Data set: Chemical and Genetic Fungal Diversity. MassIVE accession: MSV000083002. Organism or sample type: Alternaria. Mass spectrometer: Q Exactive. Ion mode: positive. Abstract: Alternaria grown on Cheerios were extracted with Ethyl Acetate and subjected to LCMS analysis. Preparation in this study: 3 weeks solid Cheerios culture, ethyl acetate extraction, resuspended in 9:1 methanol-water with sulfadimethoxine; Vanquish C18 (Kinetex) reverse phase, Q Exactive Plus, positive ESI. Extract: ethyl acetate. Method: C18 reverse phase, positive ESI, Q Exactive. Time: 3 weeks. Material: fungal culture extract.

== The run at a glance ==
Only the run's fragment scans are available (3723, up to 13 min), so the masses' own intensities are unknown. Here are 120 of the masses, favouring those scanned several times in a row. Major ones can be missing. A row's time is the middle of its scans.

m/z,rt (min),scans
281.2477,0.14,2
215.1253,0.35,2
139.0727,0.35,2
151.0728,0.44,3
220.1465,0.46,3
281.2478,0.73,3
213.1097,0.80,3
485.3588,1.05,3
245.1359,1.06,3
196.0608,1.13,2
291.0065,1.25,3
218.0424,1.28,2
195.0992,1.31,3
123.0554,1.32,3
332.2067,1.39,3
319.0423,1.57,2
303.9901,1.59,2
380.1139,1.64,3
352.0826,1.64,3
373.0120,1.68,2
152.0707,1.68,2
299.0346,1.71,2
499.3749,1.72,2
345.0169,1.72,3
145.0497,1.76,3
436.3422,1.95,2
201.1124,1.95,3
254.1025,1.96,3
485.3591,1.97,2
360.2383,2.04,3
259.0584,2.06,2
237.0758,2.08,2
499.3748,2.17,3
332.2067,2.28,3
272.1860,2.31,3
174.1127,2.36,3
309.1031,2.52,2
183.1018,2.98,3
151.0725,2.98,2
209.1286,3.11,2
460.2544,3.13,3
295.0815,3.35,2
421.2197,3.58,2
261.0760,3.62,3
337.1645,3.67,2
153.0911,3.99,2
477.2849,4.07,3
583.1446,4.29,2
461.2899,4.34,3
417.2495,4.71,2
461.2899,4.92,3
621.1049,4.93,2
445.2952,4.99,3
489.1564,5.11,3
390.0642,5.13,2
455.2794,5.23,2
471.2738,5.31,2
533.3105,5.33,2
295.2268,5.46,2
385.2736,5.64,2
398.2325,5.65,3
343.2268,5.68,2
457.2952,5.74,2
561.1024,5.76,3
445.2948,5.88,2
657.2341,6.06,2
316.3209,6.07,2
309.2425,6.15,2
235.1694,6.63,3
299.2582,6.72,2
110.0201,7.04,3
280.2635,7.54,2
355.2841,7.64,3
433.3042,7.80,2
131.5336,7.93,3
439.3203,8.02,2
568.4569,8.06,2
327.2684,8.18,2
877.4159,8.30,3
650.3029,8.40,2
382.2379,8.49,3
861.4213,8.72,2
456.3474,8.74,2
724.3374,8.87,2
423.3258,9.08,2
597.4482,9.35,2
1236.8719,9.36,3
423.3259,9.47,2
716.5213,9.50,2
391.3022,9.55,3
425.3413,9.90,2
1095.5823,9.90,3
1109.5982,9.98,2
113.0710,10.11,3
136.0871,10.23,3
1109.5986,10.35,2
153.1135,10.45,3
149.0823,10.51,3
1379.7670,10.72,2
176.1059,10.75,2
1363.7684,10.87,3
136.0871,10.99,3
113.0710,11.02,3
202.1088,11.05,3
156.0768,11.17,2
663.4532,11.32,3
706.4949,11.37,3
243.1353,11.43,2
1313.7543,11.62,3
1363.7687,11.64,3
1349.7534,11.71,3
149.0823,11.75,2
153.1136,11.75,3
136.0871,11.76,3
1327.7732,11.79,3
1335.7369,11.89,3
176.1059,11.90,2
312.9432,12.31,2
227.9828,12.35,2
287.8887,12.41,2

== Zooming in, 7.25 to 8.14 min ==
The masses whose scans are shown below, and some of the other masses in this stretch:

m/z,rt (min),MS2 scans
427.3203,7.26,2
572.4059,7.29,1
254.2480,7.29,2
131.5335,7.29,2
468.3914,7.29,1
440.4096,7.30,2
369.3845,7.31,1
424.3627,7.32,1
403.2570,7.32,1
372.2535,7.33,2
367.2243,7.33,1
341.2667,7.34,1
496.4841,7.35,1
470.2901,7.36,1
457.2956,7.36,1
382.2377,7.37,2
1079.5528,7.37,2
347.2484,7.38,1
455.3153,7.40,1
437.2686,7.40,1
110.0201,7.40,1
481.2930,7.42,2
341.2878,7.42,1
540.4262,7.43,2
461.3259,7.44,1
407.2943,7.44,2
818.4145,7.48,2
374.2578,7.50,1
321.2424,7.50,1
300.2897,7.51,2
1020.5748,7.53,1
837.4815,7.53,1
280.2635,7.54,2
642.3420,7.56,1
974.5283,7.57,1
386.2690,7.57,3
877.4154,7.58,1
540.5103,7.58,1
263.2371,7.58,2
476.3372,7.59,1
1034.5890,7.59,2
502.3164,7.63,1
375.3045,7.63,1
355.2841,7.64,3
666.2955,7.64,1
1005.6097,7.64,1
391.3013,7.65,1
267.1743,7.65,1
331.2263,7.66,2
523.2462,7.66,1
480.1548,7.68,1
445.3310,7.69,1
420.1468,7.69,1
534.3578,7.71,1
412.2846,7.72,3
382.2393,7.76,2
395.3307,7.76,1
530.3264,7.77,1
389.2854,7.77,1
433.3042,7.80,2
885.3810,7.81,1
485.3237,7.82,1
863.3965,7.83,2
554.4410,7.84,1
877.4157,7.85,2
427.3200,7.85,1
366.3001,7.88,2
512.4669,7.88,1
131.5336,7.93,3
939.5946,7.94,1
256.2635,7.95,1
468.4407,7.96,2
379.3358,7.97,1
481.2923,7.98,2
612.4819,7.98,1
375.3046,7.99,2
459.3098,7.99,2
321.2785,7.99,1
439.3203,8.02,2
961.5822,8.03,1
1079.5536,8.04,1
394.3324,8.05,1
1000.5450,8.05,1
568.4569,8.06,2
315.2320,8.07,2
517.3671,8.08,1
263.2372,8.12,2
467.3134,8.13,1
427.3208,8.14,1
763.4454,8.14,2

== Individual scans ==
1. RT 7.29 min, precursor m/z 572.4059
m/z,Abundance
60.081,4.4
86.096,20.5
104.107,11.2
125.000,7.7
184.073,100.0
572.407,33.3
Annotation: A weak lead: LPC 23:2 or its isomer PC O-23:2, C31H60NO7P, [M+H-H2O]+.
Peak assignments:
- m/z 60.081 C3H10N+
- m/z 86.096 C5H12N+
- m/z 104.107 C5H14NO+
- m/z 125.000 C2H6O4P+
- m/z 184.073 C5H15NO4P+
- m/z 572.407 C31H59NO6P+ (precursor)

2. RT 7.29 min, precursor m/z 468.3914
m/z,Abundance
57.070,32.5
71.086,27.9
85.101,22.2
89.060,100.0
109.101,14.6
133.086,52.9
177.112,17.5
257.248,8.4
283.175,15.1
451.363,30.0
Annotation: [M+NH4]+ of C24H50O7; a weak lead is Hexaethylene glycol monododecyl ether, CCCCCCCCCCCCOCCOCCOCCOCCOCCOCCO or something close to it. Likely class: Organooxygen compounds.
Peak assignments:
- m/z 57.070 C4H9+
- m/z 71.086 C5H11+
- m/z 85.101 C6H13+
- m/z 109.101 C8H13+
- m/z 257.248 C16H33O2+
- m/z 283.175 C12H27O7+ (C12H27N lost)
- m/z 451.363 C24H51O7+ (NH3 lost)

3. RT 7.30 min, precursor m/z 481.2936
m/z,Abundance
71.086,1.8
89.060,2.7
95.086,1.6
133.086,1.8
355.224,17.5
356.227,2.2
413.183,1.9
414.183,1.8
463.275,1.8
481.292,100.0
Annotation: Ion C28H42NaO5+, likely [M+Na]+ of C28H42O5; structure open. Likely class: Prenol lipids.
Peak assignments:
- m/z 71.086 C5H11+
- m/z 95.086 C7H11+
- m/z 355.224 C21H32NaO3+ (C7H10O2 lost)
- m/z 481.292 C28H42NaO5+ (precursor)
Candidates for C28H42O5 [M+Na]+, with the chance of each:
- Chaxine B, CC(C)C(C)C=CC(C)C1CCC2C(=CC(=O)OC3(C)CCC(O)CC3=O)C(=O)CCC21C: 0.22
- other: 0.78

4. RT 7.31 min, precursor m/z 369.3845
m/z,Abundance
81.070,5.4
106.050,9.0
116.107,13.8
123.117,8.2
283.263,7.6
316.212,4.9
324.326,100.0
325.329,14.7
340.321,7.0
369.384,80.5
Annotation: [M+H]+ of C23H48N2O; probably Stearamidopropyl dimethylamine, CCCCCCCCCCCCCCCCCC(=O)NCCCN(C)C or a near isomer.
Peak assignments:
- m/z 81.070 C6H9+
- m/z 116.107 C6H14NO+
- m/z 123.117 C9H15+
- m/z 324.326 C21H42NO+ (C2H7N lost)
- m/z 369.384 C23H49N2O+ (precursor)

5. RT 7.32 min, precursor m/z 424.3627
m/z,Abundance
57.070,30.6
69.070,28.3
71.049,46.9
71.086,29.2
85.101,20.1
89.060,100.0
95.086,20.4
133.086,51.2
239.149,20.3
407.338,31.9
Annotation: [M+NH4]+ of C22H46O6; a weak lead is Laureth-5, CCCCCCCCCCCCOCCOCCOCCOCCOCCO or something close to it.
Peak assignments:
- m/z 57.070 C4H9+
- m/z 69.070 C5H9+
- m/z 71.049 C4H7O+
- m/z 71.086 C5H11+
- m/z 85.101 C6H13+
- m/z 95.086 C7H11+
- m/z 239.149 C10H23O6+ (C12H27N lost)
- m/z 407.338 C22H47O6+ (NH3 lost)

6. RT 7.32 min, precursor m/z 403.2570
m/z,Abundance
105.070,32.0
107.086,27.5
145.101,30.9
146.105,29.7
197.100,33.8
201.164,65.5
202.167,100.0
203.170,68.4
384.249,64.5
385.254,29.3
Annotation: Low-mass fragments fit 145.101 C11H13+, 107.086 C8H11+, 105.070 C8H9+.

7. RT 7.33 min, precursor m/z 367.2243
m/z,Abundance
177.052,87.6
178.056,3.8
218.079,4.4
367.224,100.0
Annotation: Ion formula probably C22H32NaO3+. Likely class: Prenol lipids.
Peak assignments:
- m/z 177.052 C8H10NaO3+ (C14H22 lost)
- m/z 367.224 C22H32NaO3+ (precursor)
Candidates for C22H32O3 [M+Na]+, with the chance of each:
- Tricycloalternarene 4a, COC1CCC(=O)C2=C1OC1(C)CC=C(C(C)CCC=C(C)C)C1C2: 0.19
- Tricycloalternarene 4b, COC1CCC2=C(CC3C(C(C)CCC=C(C)C)=CCC3(C)O2)C1=O: 0.16
- other: 0.65

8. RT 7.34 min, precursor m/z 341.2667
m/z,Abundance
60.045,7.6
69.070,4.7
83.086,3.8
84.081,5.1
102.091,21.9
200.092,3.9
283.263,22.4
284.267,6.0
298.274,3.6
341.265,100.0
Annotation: Low-mass fragments fit 102.091 C5H12NO+, 84.081 C5H10N+, 83.086 C6H11+, 69.070 C5H9+, 60.045 C2H6NO+.

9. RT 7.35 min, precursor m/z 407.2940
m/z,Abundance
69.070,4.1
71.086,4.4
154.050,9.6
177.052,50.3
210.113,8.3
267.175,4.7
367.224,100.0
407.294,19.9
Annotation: Ion formula probably C28H39O2+. Another ion of the same compound would help confirm this. Much of the strong signal is not assigned to this ion.

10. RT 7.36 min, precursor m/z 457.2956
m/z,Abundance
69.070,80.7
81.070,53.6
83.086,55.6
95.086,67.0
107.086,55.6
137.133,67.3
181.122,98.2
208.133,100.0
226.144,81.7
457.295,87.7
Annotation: Ion formula C28H41O5+; adduct and structure open. A better scan would help confirm this.
Peak assignments:
- m/z 69.070 C5H9+
- m/z 81.070 C6H9+
- m/z 83.086 C6H11+
- m/z 95.086 C7H11+
- m/z 107.086 C8H11+
- m/z 137.133 C10H17+
- m/z 181.122 C11H17O2+
- m/z 457.295 C28H41O5+ (precursor)

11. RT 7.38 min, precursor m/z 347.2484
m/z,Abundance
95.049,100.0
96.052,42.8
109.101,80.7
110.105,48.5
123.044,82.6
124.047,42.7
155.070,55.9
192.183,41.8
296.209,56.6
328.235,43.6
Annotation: Low-mass fragments fit 123.044 C7H7O2+, 109.101 C8H13+, 95.049 C6H7O+.

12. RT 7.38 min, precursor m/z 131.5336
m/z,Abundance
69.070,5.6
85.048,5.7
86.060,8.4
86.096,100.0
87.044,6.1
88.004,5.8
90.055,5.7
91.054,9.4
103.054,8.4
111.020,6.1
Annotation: Unassigned.

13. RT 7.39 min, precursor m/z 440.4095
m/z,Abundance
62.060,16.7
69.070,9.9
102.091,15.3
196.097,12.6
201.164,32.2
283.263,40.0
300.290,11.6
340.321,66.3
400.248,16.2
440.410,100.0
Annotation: Ion formula probably C27H54NO3+.
Peak assignments:
- m/z 62.060 C2H8NO+
- m/z 69.070 C5H9+
- m/z 102.091 C5H12NO+
- m/z 201.164 C15H21+
- m/z 283.263 C18H35O2+ (C9H19NO lost)
- m/z 300.290 C18H38NO2+ (C9H16O lost)
- m/z 340.321 C21H42NO2+ (C6H12O lost)
- m/z 440.410 C27H54NO3+ (precursor)
Candidates for C27H53NO3 [M+H]+, with the chance of each:
- CCCCCCCCCCCCCCCC(=O)OCCN1C(C)(C)CC(O)CC1(C)C (in silico): 0.14
- other: 0.86

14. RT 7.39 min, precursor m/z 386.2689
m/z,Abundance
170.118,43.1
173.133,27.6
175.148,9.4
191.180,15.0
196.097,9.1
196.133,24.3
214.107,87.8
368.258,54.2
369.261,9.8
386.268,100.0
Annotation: Ion C24H36NO3+, likely [M+H]+ of C24H35NO3; structure open.
Peak assignments:
- m/z 170.118 C9H16NO2+
- m/z 173.133 C13H17+
- m/z 175.148 C13H19+
- m/z 191.180 C14H23+ (C10H13NO3 lost)
- m/z 196.097 C10H14NO3+ (C14H22 lost)
- m/z 196.133 C11H18NO2+ (C13H18O lost)
- m/z 368.258 C24H34NO2+ (H2O lost)
- m/z 386.268 C24H36NO3+ (precursor)

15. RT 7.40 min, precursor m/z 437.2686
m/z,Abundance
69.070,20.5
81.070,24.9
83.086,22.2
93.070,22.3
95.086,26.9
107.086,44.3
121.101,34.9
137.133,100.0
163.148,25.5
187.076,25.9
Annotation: Ion formula probably C28H37O4+. A better scan would help confirm this.
Peak assignments:
- m/z 69.070 C5H9+
- m/z 81.070 C6H9+
- m/z 83.086 C6H11+
- m/z 93.070 C7H9+
- m/z 95.086 C7H11+
- m/z 107.086 C8H11+
- m/z 121.101 C9H13+
- m/z 137.133 C10H17+
- m/z 163.148 C12H19+
- m/z 187.076 C12H11O2+

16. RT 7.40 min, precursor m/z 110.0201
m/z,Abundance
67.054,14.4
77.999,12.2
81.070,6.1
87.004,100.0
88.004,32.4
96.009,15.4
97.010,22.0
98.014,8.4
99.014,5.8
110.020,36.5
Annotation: Likely inorganic or metal-containing ion.

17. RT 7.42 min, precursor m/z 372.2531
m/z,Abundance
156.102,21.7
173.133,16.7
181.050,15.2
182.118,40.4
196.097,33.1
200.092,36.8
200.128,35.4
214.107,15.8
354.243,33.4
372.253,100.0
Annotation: Ion C23H34NO3+, likely [M+H]+ of C23H33NO3; structure open. A better scan would help confirm this.
Peak assignments:
- m/z 156.102 C8H14NO2+
- m/z 173.133 C13H17+ (C10H17NO3 lost)
- m/z 182.118 C10H16NO2+ (C13H18O lost)
- m/z 196.097 C10H14NO3+ (C13H20 lost)
- m/z 200.128 C10H18NO3+ (C13H16 lost)
- m/z 354.243 C23H32NO2+ (H2O lost)
- m/z 372.253 C23H34NO3+ (precursor)

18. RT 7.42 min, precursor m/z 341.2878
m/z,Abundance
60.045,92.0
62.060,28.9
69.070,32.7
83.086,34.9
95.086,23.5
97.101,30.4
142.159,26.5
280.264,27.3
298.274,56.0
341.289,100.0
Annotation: Low-mass fragments fit 142.159 C9H20N+, 97.101 C7H13+, 95.086 C7H11+, 83.086 C6H11+, 69.070 C5H9+, 62.060 C2H8NO+, 60.045 C2H6NO+.

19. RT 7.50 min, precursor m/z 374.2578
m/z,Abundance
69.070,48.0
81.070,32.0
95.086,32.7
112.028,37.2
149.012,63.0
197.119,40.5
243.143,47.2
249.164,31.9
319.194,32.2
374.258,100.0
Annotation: Low-mass fragments fit 95.086 C7H11+, 81.070 C6H9+, 69.070 C5H9+.

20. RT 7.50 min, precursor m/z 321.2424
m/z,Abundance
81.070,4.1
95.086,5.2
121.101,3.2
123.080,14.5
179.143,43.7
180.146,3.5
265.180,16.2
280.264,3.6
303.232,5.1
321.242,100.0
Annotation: A weak lead: FA 20:4;O, C20H32O3, [M+H]+.
Peak assignments:
- m/z 81.070 C6H9+
- m/z 95.086 C7H11+
- m/z 121.101 C9H13+
- m/z 123.080 C8H11O+ (C12H22O2 lost)
- m/z 179.143 C12H19O+ (C8H14O2 lost)
- m/z 265.180 C16H25O3+ (C4H8 lost)
- m/z 303.232 C20H31O2+ (H2O lost)
- m/z 321.242 C20H33O3+ (precursor)

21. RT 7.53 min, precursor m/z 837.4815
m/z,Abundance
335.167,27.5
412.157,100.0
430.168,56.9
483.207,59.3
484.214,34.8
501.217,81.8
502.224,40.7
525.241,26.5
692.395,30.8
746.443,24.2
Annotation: No confident match or formula.

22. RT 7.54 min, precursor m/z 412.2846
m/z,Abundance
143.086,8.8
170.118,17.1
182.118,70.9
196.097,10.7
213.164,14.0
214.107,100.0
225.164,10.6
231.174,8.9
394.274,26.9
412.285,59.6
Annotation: Ion formula C26H38NO3+; adduct and structure open. Likely class: Prenol lipids.
Peak assignments:
- m/z 143.086 C11H11+
- m/z 170.118 C9H16NO2+
- m/z 182.118 C10H16NO2+
- m/z 196.097 C10H14NO3+
- m/z 213.164 C16H21+ (C10H17NO3 lost)
- m/z 225.164 C17H21+ (C9H17NO3 lost)
- m/z 231.174 C16H23O+ (C10H15NO2 lost)
- m/z 394.274 C26H36NO2+ (H2O lost)
- m/z 412.285 C26H38NO3+ (precursor)

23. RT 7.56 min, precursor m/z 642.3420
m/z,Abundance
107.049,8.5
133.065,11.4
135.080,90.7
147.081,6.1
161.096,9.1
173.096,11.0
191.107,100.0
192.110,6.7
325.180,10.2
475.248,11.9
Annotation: Likely CC(C)(c1ccc(OCC(O)COc2ccc(C(C)(C)c3ccc(OCC4CO4)cc3)cc2)cc1)c1ccc(OCC2CO2)cc1 (C39H44O7, [M+NH4]+). Likely class: Benzene and substituted derivatives.
Peak assignments:
- m/z 107.049 C7H7O+
- m/z 133.065 C9H9O+
- m/z 135.080 C9H11O+
- m/z 147.081 C10H11O+
- m/z 161.096 C11H13O+
- m/z 173.096 C12H13O+
- m/z 191.107 C12H15O2+ (piece *C(C)(C)c1ccc(OCC2CO2)cc1)
- m/z 325.180 C21H25O3+
- m/z 475.248 C30H35O5+ (C9H13NO2 lost)
Candidates for C39H44O7 [M+NH4]+, with the chance of each:
- CC(C)(c1ccc(OCC(O)COc2ccc(C(C)(C)c3ccc(OCC4CO4)cc3)cc2)cc1)c1ccc(OCC2CO2)cc1: 0.70
- other: 0.30

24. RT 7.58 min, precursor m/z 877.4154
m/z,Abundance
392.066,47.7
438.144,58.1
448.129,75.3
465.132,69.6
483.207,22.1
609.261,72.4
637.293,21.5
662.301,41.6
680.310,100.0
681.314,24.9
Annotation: No annotation.

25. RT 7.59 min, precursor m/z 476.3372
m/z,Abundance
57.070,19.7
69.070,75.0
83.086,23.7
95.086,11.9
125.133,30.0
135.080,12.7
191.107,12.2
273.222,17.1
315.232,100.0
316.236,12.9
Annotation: Ion formula probably C28H46NO5+.
Peak assignments:
- m/z 57.070 C4H9+
- m/z 69.070 C5H9+
- m/z 83.086 C6H11+
- m/z 95.086 C7H11+
- m/z 125.133 C9H17+
- m/z 135.080 C9H11O+
- m/z 191.107 C12H15O2+
- m/z 273.222 C19H29O+
- m/z 315.232 C21H31O2+ (C7H15NO3 lost)

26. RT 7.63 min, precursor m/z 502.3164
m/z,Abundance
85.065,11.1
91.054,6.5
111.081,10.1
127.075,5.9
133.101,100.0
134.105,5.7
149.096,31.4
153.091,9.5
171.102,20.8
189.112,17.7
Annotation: [M+NH4]+ of C29H40O6; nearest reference CCCc1ccc(C2OC(C(O)CO)C3OC(c4ccc(CCC)cc4)OC(CCC)C3O2)cc1, or a close isomer.
Peak assignments:
- m/z 85.065 C5H9O+
- m/z 91.054 C7H7+
- m/z 133.101 C10H13+
- m/z 149.096 C10H13O+
- m/z 153.091 C9H13O2+
- m/z 171.102 C9H15O3+
- m/z 189.112 C9H17O4+

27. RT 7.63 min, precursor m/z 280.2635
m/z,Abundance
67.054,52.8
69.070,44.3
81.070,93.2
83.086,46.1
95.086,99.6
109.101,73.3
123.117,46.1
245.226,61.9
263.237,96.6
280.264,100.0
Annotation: A weak lead: FA 18:2 amide, C18H33NO, [M+H]+.
Peak assignments:
- m/z 67.054 C5H7+
- m/z 69.070 C5H9+
- m/z 81.070 C6H9+ (C12H25NO lost)
- m/z 83.086 C6H11+ (C12H23NO lost)
- m/z 95.086 C7H11+ (C11H23NO lost)
- m/z 109.101 C8H13+ (C10H21NO lost)
- m/z 123.117 C9H15+ (C9H19NO lost)
- m/z 245.226 C18H29+ (H2O + NH3 lost)
- m/z 263.237 C18H31O+ (NH3 lost)
- m/z 280.264 C18H34NO+ (precursor)

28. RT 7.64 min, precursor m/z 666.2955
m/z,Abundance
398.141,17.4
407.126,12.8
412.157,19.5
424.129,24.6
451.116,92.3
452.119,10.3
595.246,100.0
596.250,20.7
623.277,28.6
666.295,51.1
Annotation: No annotation.

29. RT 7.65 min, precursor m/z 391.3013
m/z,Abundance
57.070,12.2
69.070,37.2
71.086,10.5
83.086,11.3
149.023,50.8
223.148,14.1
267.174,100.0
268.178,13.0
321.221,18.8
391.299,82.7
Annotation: Low-mass fragments fit 83.086 C6H11+, 71.086 C5H11+, 69.070 C5H9+, 57.070 C4H9+.

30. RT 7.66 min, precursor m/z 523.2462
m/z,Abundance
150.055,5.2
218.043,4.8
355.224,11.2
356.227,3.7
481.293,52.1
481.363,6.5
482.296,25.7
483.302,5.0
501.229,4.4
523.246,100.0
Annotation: Appears at about the same time as scan 26, and the two masses fit one molecule, C29H40O6, as [M+NH4]+ there and [M+K]+ here. The ion is then C29H40KO6+.

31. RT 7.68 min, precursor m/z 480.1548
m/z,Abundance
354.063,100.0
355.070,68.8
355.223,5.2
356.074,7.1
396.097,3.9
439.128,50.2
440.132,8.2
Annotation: Ion formula probably C25H28ClNNaO5+. Another ion of the same compound would help confirm this.
Peak assignments:
- m/z 354.063 C18H16ClNaO4+•
- m/z 355.070 C18H17ClNaO4+ (C7H11NO lost)
- m/z 439.128 C23H25ClNaO5+ (C2H3N lost)

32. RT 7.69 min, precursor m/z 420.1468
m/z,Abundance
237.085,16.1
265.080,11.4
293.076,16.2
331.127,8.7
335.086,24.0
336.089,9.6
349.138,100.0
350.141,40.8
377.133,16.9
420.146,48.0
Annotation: Unassigned.

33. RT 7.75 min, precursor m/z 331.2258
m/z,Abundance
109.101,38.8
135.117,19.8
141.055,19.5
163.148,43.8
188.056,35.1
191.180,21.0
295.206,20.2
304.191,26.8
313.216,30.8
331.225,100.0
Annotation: Precursor loses H2O to 313.216, 2 H2O to 295.206. Low-mass fragments fit 163.148 C12H19+, 141.055 C7H9O3+, 135.117 C10H15+, 109.101 C8H13+.

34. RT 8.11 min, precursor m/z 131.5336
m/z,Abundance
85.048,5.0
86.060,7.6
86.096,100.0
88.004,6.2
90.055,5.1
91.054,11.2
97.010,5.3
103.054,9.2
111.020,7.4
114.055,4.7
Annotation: Not annotated.

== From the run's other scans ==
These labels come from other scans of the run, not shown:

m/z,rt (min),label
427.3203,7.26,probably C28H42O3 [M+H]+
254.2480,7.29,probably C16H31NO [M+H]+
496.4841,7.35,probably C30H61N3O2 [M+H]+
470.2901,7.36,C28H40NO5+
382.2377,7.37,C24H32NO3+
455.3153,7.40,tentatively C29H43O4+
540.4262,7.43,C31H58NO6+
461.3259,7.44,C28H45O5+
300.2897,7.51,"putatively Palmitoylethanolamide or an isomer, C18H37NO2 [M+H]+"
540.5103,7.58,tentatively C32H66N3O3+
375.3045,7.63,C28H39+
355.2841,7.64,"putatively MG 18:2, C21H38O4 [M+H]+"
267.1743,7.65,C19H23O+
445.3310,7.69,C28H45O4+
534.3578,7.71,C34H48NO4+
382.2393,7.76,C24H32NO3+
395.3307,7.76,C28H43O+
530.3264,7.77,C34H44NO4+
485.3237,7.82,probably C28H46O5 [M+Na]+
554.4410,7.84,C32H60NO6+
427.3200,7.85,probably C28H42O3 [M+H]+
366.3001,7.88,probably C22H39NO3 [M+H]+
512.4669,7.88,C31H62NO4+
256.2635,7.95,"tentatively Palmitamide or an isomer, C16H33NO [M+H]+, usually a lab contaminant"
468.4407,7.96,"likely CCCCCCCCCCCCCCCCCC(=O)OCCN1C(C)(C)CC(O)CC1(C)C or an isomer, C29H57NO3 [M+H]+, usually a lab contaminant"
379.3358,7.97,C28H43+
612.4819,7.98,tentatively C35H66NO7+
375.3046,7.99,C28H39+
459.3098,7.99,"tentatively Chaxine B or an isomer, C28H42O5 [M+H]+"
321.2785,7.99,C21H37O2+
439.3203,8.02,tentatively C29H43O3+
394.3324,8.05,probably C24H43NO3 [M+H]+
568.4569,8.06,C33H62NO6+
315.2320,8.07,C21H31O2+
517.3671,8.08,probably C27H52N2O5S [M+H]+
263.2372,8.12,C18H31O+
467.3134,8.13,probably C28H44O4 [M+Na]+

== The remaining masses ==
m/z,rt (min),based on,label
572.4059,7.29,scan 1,"tentatively LPC 23:2 or its isomer PC O-23:2, C31H60NO7P [M+H-H2O]+"
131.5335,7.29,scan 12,unknown
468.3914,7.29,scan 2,"tentatively Hexaethylene glycol monododecyl ether or an isomer, C24H50O7 [M+NH4]+, usually a lab contaminant"
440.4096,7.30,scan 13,tentatively C27H54NO3+
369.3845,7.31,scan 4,"likely Stearamidopropyl dimethylamine or an isomer, C23H48N2O [M+H]+, usually a lab contaminant"
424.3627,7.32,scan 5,"tentatively Laureth-5 or an isomer, C22H46O6 [M+NH4]+, usually a lab contaminant"
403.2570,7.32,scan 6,unknown
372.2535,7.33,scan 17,probably C23H33NO3 [M+H]+
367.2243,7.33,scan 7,tentatively C22H32NaO3+
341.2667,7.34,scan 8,unknown
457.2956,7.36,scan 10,probably C28H41O5+
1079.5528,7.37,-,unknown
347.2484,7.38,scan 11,unknown
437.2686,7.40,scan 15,tentatively C28H37O4+
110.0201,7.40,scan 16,probably an inorganic or metal-containing ion
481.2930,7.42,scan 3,probably C28H42O5 [M+Na]+
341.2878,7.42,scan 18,unknown
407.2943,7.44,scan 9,tentatively C28H39O2+ (the spectrum may be mixed)
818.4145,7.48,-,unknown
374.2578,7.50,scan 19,unknown
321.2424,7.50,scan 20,"tentatively FA 20:4;O, C20H32O3 [M+H]+"
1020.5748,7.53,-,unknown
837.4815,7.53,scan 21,unknown
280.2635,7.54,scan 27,"tentatively FA 18:2 amide, C18H33NO [M+H]+"
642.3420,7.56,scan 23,"likely CC(C)(c1ccc(OCC(O)COc2ccc(C(C)(C)c3ccc(OCC4CO4)cc3)cc2)cc1)c1ccc(OCC2CO2)cc1, C39H44O7 [M+NH4]+, usually a lab contaminant"
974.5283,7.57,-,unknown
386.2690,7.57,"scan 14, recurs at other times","probably C24H35NO3 [M+H]+ (perhaps background, or a peak's tail)"
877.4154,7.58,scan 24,unknown
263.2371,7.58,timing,probably [M+H-NH3]+ of the molecule that gives 280.2635 (tentatively FA 18:2 amide)
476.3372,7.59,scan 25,tentatively C28H46NO5+
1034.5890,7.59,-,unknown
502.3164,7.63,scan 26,"tentatively CCCc1ccc(C2OC(C(O)CO)C3OC(c4ccc(CCC)cc4)OC(CCC)C3O2)cc1 or an isomer, C29H40O6 [M+NH4]+"
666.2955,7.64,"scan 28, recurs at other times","unknown (perhaps background, or a peak's tail)"
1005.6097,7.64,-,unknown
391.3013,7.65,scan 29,unknown
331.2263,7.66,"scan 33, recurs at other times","unknown (perhaps background, or a peak's tail)"
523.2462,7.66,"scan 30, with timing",probably [M+K]+ of the molecule that gives 502.3164 (C29H40O6)
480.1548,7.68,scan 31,tentatively C25H28ClNNaO5+
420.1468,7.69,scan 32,unknown
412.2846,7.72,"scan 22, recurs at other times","C26H38NO3+ (perhaps background, or a peak's tail)"
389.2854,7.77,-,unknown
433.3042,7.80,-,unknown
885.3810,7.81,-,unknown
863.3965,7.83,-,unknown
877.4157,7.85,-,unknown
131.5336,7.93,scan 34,unknown
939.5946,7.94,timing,probably [2M+Na]+ of the molecule that gives 459.3098 (tentatively Chaxine B or an isomer)
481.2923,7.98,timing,probably [M+Na]+ of the molecule that gives 459.3098 (tentatively Chaxine B or an isomer)
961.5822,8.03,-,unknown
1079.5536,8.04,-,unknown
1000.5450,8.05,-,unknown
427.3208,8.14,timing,probably [M+H-H2O]+ of the molecule that gives 467.3134 (C28H44O4)
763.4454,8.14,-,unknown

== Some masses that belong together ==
- At 7.54 min, 2 masses probably come from one molecule, tentatively FA 18:2 amide (C18H33NO): 280.2635 [M+H]+ and 263.2371 [M+H-NH3]+.
- At 7.63 min, 2 masses probably come from one molecule, tentatively CCCc1ccc(C2OC(C(O)CO)C3OC(c4ccc(CCC)cc4)OC(CCC)C3O2)cc1 or an isomer (C29H40O6): 502.3164 [M+NH4]+ and 523.2462 [M+K]+.
- At 7.99 min, 3 masses probably come from one molecule, tentatively Chaxine B or an isomer (C28H42O5): 459.3098 [M+H]+, 481.2923 [M+Na]+ and 939.5946 [2M+Na]+.
- At 8.13 min, 2 masses probably come from one molecule, C28H44O4: 467.3134 [M+Na]+ and 427.3208 [M+H-H2O]+.